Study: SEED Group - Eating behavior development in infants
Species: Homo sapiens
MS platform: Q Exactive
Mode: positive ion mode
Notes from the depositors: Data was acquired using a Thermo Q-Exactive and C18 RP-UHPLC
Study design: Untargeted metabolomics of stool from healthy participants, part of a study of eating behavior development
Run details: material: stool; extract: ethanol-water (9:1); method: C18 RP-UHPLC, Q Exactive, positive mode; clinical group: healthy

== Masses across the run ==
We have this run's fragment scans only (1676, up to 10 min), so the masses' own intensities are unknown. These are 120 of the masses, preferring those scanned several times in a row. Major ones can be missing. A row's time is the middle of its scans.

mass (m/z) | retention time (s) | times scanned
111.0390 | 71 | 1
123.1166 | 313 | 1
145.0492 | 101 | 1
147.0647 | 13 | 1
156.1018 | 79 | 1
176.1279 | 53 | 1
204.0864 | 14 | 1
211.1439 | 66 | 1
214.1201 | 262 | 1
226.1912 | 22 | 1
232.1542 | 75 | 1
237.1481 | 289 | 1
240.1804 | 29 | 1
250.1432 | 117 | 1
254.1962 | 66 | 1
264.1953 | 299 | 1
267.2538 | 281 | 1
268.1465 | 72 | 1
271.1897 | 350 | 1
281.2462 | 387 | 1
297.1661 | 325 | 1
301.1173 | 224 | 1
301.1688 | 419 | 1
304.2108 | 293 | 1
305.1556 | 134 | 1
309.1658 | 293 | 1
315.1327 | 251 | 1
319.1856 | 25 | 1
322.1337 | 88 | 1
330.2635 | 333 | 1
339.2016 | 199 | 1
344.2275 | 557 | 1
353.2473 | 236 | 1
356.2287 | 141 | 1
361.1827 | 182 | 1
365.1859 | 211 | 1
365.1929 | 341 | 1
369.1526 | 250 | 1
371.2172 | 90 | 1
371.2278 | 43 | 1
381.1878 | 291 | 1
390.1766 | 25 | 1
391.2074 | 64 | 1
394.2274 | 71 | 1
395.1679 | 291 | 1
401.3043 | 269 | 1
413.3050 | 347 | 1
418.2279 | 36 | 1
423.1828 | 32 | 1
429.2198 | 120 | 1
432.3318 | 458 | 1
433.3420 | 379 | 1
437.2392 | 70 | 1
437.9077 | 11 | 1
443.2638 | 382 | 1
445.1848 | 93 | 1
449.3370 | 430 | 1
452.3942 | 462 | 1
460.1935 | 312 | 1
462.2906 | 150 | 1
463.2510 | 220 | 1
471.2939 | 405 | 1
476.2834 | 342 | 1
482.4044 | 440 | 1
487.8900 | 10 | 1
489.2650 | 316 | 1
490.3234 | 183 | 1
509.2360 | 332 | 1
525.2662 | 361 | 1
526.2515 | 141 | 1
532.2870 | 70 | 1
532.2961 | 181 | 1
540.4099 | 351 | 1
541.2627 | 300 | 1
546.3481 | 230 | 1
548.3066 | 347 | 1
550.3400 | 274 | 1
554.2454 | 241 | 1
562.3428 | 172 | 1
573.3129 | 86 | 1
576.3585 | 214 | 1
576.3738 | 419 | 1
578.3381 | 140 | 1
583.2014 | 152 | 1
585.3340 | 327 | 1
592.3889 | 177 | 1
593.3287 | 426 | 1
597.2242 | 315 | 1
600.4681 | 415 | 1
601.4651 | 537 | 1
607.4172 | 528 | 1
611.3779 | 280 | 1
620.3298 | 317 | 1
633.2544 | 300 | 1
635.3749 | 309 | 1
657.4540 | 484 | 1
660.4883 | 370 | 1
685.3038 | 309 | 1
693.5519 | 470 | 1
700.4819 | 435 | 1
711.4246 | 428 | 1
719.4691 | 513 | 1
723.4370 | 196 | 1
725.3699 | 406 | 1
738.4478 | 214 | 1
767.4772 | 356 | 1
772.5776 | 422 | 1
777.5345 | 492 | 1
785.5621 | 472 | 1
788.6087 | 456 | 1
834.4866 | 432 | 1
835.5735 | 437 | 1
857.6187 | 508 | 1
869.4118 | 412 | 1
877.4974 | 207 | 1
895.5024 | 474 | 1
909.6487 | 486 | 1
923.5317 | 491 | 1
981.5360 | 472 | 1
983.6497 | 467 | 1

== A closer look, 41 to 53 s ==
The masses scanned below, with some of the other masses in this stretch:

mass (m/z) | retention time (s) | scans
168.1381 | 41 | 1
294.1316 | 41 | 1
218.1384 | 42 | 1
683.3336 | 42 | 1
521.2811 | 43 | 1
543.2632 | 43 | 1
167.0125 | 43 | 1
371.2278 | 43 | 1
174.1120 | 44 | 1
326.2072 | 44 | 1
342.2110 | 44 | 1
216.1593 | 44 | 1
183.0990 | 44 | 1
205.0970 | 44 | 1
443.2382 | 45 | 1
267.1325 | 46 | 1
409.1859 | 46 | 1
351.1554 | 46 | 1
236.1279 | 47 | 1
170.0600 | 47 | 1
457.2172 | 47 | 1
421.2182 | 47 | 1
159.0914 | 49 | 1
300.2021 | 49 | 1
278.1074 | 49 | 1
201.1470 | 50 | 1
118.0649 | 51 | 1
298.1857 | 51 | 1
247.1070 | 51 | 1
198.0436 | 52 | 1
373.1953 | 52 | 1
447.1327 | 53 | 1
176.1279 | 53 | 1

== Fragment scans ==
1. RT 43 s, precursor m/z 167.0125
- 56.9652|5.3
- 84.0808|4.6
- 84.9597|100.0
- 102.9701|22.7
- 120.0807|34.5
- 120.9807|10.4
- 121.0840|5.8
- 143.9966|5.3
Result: Reads as calcium adduct ion (CaC5H7N2O2+).

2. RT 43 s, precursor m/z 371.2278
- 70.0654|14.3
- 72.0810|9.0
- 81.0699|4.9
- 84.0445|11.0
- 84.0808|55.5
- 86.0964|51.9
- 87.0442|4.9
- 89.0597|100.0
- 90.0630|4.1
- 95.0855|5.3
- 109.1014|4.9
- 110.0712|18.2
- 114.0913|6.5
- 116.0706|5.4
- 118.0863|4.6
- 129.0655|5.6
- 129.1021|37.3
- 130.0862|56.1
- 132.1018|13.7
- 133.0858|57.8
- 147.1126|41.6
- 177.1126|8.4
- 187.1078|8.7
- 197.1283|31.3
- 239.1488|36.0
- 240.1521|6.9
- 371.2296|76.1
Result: Fragments with one fitting formula: 147.1126 C6H15N2O2+, 130.0862 C6H12NO2+, 89.0597 C4H9O2+, 86.0964 C5H12N+, 84.0808 C5H10N+. Possible markers: 89.0597 (polyethylene glycol unit), 86.0964 (leucine or isoleucine immonium), 84.0808 (lysine or pipecolate immonium). Tentative formulas, best first: C17H31N4O5+ 0.42.

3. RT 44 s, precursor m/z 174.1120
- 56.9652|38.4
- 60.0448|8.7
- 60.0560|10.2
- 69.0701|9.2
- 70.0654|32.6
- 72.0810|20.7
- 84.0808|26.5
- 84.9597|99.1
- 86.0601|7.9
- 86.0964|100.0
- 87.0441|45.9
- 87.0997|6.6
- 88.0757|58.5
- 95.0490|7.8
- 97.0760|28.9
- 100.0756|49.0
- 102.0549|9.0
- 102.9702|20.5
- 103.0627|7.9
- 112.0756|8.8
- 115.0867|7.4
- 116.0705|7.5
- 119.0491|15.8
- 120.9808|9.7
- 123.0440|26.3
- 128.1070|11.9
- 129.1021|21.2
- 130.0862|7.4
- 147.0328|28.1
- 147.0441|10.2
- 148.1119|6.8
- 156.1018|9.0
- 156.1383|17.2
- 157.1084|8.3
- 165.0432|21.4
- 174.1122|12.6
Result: Neutral losses: CH2O2 to 128.1070. Fragments: 88.0757 C4H10NO+, 86.0964 C5H12N+. C8H16NO3+; most likely C8H15NO3 as [M+H]+. No structure assigned.

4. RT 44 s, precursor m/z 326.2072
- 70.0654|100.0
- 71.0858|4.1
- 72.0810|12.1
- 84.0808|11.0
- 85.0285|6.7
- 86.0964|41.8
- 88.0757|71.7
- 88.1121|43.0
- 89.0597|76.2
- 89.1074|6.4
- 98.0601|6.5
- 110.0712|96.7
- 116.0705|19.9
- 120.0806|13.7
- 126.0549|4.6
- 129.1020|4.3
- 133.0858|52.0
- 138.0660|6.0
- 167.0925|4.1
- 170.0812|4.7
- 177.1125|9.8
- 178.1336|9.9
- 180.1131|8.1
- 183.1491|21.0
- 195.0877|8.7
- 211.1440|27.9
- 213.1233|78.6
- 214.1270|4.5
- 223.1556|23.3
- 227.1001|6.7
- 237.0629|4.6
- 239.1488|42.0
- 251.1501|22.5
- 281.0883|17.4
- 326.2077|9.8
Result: Fragment formulas: 213.1233 C10H17N2O3+, 110.0712 C5H8N3+, 88.1121 C5H14N+, 88.0757 C4H10NO+, 86.0964 C5H12N+, 70.0654 C4H8N+. C16H28N3O4+; most likely C16H27N3O4 as [M+H]+. No structure assigned. Likely class: Polypeptides.
Candidates for C16H27N3O4 [M+H]+, with the chance of each:
- Ile-Pro-Pro, CCC(C)C(N)C(=O)N1CCCC1C(=O)N1CCCC1C(=O)O 22%
- Leu-Pro-Pro, CC(C)CC(N)C(=O)N1CCCC1C(=O)N1CCCC1C(=O)O 14%
- something else 64%

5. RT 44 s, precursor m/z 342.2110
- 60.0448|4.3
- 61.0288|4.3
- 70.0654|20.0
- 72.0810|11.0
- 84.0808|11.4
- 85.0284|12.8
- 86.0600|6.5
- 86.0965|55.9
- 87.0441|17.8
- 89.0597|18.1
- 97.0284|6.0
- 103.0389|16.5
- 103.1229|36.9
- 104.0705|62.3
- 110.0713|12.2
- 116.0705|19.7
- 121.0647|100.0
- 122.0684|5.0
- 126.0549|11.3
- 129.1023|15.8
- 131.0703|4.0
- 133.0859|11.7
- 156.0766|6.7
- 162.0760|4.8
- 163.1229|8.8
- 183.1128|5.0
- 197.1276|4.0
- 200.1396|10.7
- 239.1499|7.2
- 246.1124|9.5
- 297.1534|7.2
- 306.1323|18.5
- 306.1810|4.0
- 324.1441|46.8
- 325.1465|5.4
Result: Best ion formula, uncertain: C14H32NO8+. This scan alone may not settle the call.

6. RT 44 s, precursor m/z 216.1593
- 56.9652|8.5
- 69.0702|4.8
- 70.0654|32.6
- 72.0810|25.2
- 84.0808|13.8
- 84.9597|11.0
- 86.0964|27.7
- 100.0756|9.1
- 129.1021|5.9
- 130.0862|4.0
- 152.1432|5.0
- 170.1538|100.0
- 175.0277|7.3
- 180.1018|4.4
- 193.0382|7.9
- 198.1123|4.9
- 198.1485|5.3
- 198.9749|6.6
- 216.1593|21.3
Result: Neutral losses: CH2O2 to 170.1538. C11H22NO3+; most likely C11H21NO3 as [M+H]+. No structure assigned. This scan alone may not settle the call.

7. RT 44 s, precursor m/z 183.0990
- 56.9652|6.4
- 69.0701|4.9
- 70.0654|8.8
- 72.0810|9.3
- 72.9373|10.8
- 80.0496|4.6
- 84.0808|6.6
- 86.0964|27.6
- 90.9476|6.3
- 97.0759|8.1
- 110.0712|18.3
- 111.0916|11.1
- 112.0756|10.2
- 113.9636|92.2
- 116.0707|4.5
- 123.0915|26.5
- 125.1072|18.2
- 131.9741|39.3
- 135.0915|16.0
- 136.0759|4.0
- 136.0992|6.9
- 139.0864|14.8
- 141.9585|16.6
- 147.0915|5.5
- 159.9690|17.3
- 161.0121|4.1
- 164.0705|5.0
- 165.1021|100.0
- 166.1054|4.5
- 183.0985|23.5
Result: Reads as inorganic or metal-containing ion. This scan alone may not settle the call.

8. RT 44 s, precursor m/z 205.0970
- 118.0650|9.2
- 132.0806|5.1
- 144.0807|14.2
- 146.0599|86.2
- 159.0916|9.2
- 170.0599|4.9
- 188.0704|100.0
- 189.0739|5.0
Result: The precursor loses H3N (ammonia) to 188.0704. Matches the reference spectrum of Tryptophan. Formula C11H12N2O2, ion [M+H]+, structure c1cccc2[nH]cc(CC(N)C(=O)O)c12. Could also be O=C(O)CNCc1c[nH]c2ccccc12.

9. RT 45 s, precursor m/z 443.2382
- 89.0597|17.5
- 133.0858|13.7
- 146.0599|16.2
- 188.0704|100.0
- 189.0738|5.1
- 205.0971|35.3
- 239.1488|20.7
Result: Tentative formulas, best first: C21H35N2O8+ 0.54. The first would be C21H34N2O8 as [M+H]+. Under C21H35N2O8+: peaks explained: 239.1488 C10H23O6+, 205.0971 C11H13N2O2+, 188.0704 C11H10NO2+, 146.0599 C9H8NO+, 89.0597 C4H9O2+.

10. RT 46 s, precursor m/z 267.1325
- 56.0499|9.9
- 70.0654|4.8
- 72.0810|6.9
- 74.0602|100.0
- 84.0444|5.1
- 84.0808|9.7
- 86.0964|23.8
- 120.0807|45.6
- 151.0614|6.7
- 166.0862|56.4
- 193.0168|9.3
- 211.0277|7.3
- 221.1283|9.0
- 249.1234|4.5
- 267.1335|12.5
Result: Level 3: C13H18N2O4 | [M+H]+ | H-Thr-Phe-OH or isomer | CC(O)C(N)C(=O)NC(Cc1ccccc1)C(=O)O. Compound class: Carboxylic acids and derivatives.

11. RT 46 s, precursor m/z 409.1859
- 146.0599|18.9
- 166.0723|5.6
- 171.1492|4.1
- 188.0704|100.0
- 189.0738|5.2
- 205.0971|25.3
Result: Appears at about the same time as scan 8, and the two masses fit one molecule, C11H12N2O2, as [M+H]+ there and [2M+H]+ here. Fragments: 205.0971 C11H13N2O2+, 188.0704 C11H10NO2+, 146.0599 C9H8NO+. Tryptophan, C11H12N2O2, [2M+H]+, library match (level 2). SMILES NC(Cc1c[nH]c2ccccc12)C(=O)O

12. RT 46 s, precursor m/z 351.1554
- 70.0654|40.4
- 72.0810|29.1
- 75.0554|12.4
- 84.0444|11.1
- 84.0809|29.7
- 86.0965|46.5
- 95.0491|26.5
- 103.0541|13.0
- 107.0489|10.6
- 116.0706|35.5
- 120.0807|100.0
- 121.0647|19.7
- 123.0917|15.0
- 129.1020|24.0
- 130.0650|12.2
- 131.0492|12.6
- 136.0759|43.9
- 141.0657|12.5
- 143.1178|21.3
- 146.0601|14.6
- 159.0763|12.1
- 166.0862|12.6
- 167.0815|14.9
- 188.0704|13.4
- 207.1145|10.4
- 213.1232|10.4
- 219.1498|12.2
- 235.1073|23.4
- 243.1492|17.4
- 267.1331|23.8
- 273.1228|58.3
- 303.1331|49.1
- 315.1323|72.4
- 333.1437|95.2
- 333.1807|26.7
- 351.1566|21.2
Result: Fragment formulas: 333.1437 C17H21N2O5+, 315.1323 C17H19N2O4+, 273.1228 C15H17N2O3+, 120.0807 C8H10N+. Best ion formula, uncertain: C17H23N2O6+.

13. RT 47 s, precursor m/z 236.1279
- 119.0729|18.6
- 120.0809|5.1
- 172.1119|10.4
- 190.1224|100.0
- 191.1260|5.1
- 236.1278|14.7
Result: Assigned product ions: 190.1224 C12H16NO+, 172.1119 C12H14N+, 120.0809 C8H10N+. C13H18NO3+; most likely C13H17NO3 as [M+H]+. No structure assigned.
Candidates for C13H17NO3 [M+H]+, with the chance of each:
- CC(=O)C(C)NC(Cc1ccccc1)C(=O)O (in silico) 19%
- something else 81%

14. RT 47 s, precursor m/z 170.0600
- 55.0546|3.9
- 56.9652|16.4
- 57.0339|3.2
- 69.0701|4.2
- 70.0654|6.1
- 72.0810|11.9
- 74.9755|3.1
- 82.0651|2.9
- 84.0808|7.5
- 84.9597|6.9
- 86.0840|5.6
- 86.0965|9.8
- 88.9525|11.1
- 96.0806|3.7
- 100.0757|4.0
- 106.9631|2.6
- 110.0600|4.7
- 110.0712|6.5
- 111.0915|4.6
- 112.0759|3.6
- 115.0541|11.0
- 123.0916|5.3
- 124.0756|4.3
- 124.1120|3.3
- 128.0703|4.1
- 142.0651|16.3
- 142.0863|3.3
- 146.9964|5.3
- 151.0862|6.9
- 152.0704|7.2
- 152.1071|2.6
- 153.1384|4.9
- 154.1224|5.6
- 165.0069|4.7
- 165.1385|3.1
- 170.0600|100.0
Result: Neutral losses: CO to 142.0651. Best ion formula, uncertain: C11H8NO+. This scan alone may not settle the call.

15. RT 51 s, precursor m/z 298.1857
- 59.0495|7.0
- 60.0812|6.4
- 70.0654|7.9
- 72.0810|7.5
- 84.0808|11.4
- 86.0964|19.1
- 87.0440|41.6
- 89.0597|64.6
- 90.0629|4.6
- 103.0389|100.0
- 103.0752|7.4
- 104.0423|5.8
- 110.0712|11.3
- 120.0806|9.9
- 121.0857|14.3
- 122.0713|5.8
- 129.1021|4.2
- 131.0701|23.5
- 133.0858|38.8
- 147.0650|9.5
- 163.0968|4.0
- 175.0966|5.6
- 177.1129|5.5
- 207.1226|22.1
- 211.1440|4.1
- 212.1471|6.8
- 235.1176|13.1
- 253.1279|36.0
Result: Peaks explained: 253.1279 C10H21O7+, 103.0389 C4H7O3+, 89.0597 C4H9O2+, 87.0440 C4H7O2+. C12H28NO7+; most likely C12H24O7 as [M+NH4]+. No structure assigned. Likely class: Carboxylic acids and derivatives.
Candidates for C12H24O7 [M+NH4]+, with the chance of each:
- CCOC(=O)COCCOCCOCCOCCO 48%
- something else 52%

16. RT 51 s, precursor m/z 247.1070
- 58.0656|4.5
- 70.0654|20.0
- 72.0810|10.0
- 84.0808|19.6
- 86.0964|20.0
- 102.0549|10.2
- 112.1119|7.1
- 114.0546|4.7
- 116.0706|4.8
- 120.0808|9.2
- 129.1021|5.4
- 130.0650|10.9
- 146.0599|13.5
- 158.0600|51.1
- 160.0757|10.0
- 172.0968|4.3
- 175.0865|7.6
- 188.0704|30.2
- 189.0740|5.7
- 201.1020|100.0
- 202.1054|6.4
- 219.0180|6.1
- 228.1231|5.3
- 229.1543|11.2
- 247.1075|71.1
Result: Peaks explained: 201.1020 C12H13N2O+, 188.0704 C11H10NO2+, 158.0600 C10H8NO+, 70.0654 C4H8N+. C13H15N2O3+; most likely C13H14N2O3 as [M+H]+. No structure assigned.
Candidates for C13H14N2O3 [M+H]+, with the chance of each:
- N-Acetyltryptophan, CC(=O)NC(Cc1c[nH]c2ccccc12)C(=O)O 11%
- CC(=O)C(=O)NCCc1c[nH]c2ccc(O)cc12 (in silico) 7%
- CC(=O)N(C=O)CCc1c[nH]c2ccc(O)cc12 (in silico) 3%
- something else 79%

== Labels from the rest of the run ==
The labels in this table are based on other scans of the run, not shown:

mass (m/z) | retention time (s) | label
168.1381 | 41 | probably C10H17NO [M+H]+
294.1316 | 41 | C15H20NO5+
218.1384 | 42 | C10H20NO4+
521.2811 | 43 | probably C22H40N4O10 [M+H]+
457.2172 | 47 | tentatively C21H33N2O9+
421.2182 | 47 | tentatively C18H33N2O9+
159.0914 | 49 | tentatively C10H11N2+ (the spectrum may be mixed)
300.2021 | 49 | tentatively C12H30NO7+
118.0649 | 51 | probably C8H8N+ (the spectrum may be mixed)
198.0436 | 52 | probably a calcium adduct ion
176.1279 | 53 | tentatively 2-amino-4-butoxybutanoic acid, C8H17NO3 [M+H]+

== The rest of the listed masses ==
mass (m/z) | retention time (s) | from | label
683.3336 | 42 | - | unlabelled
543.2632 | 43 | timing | probably [M+Na]+ of the molecule that gives 521.2811 (C22H40N4O10)
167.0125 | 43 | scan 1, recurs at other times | probably a calcium adduct ion (perhaps background, or a peak's tail)
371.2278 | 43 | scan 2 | unlabelled
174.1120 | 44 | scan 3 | probably C8H15NO3 [M+H]+
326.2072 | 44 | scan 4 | probably C16H27N3O4 [M+H]+
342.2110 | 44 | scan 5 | tentatively C14H32NO8+
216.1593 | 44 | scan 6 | probably C11H21NO3 [M+H]+
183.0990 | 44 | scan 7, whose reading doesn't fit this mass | unlabelled
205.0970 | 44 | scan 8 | putatively Tryptophan or an isomer, C11H12N2O2 [M+H]+
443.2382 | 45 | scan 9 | unlabelled
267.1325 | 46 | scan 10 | tentatively H-Thr-Phe-OH or an isomer, C13H18N2O4 [M+H]+
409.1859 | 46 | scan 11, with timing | probably [2M+H]+ of the molecule that gives 205.0970 (putatively Tryptophan or an isomer)
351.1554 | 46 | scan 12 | tentatively C17H23N2O6+
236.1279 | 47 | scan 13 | probably C13H17NO3 [M+H]+
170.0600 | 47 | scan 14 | tentatively C11H8NO+
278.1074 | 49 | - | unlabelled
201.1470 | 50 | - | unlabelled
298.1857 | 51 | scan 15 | probably C12H24O7 [M+NH4]+
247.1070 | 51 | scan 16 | probably C13H14N2O3 [M+H]+
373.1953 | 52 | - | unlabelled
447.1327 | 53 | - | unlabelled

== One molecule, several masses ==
- At 43 s, 2 masses probably come from one molecule, C22H40N4O10: 521.2811 [M+H]+ and 543.2632 [M+Na]+.
- At 44 s, 2 masses probably come from one molecule, putatively Tryptophan or an isomer (C11H12N2O2): 205.0970 [M+H]+ and 409.1859 [2M+H]+.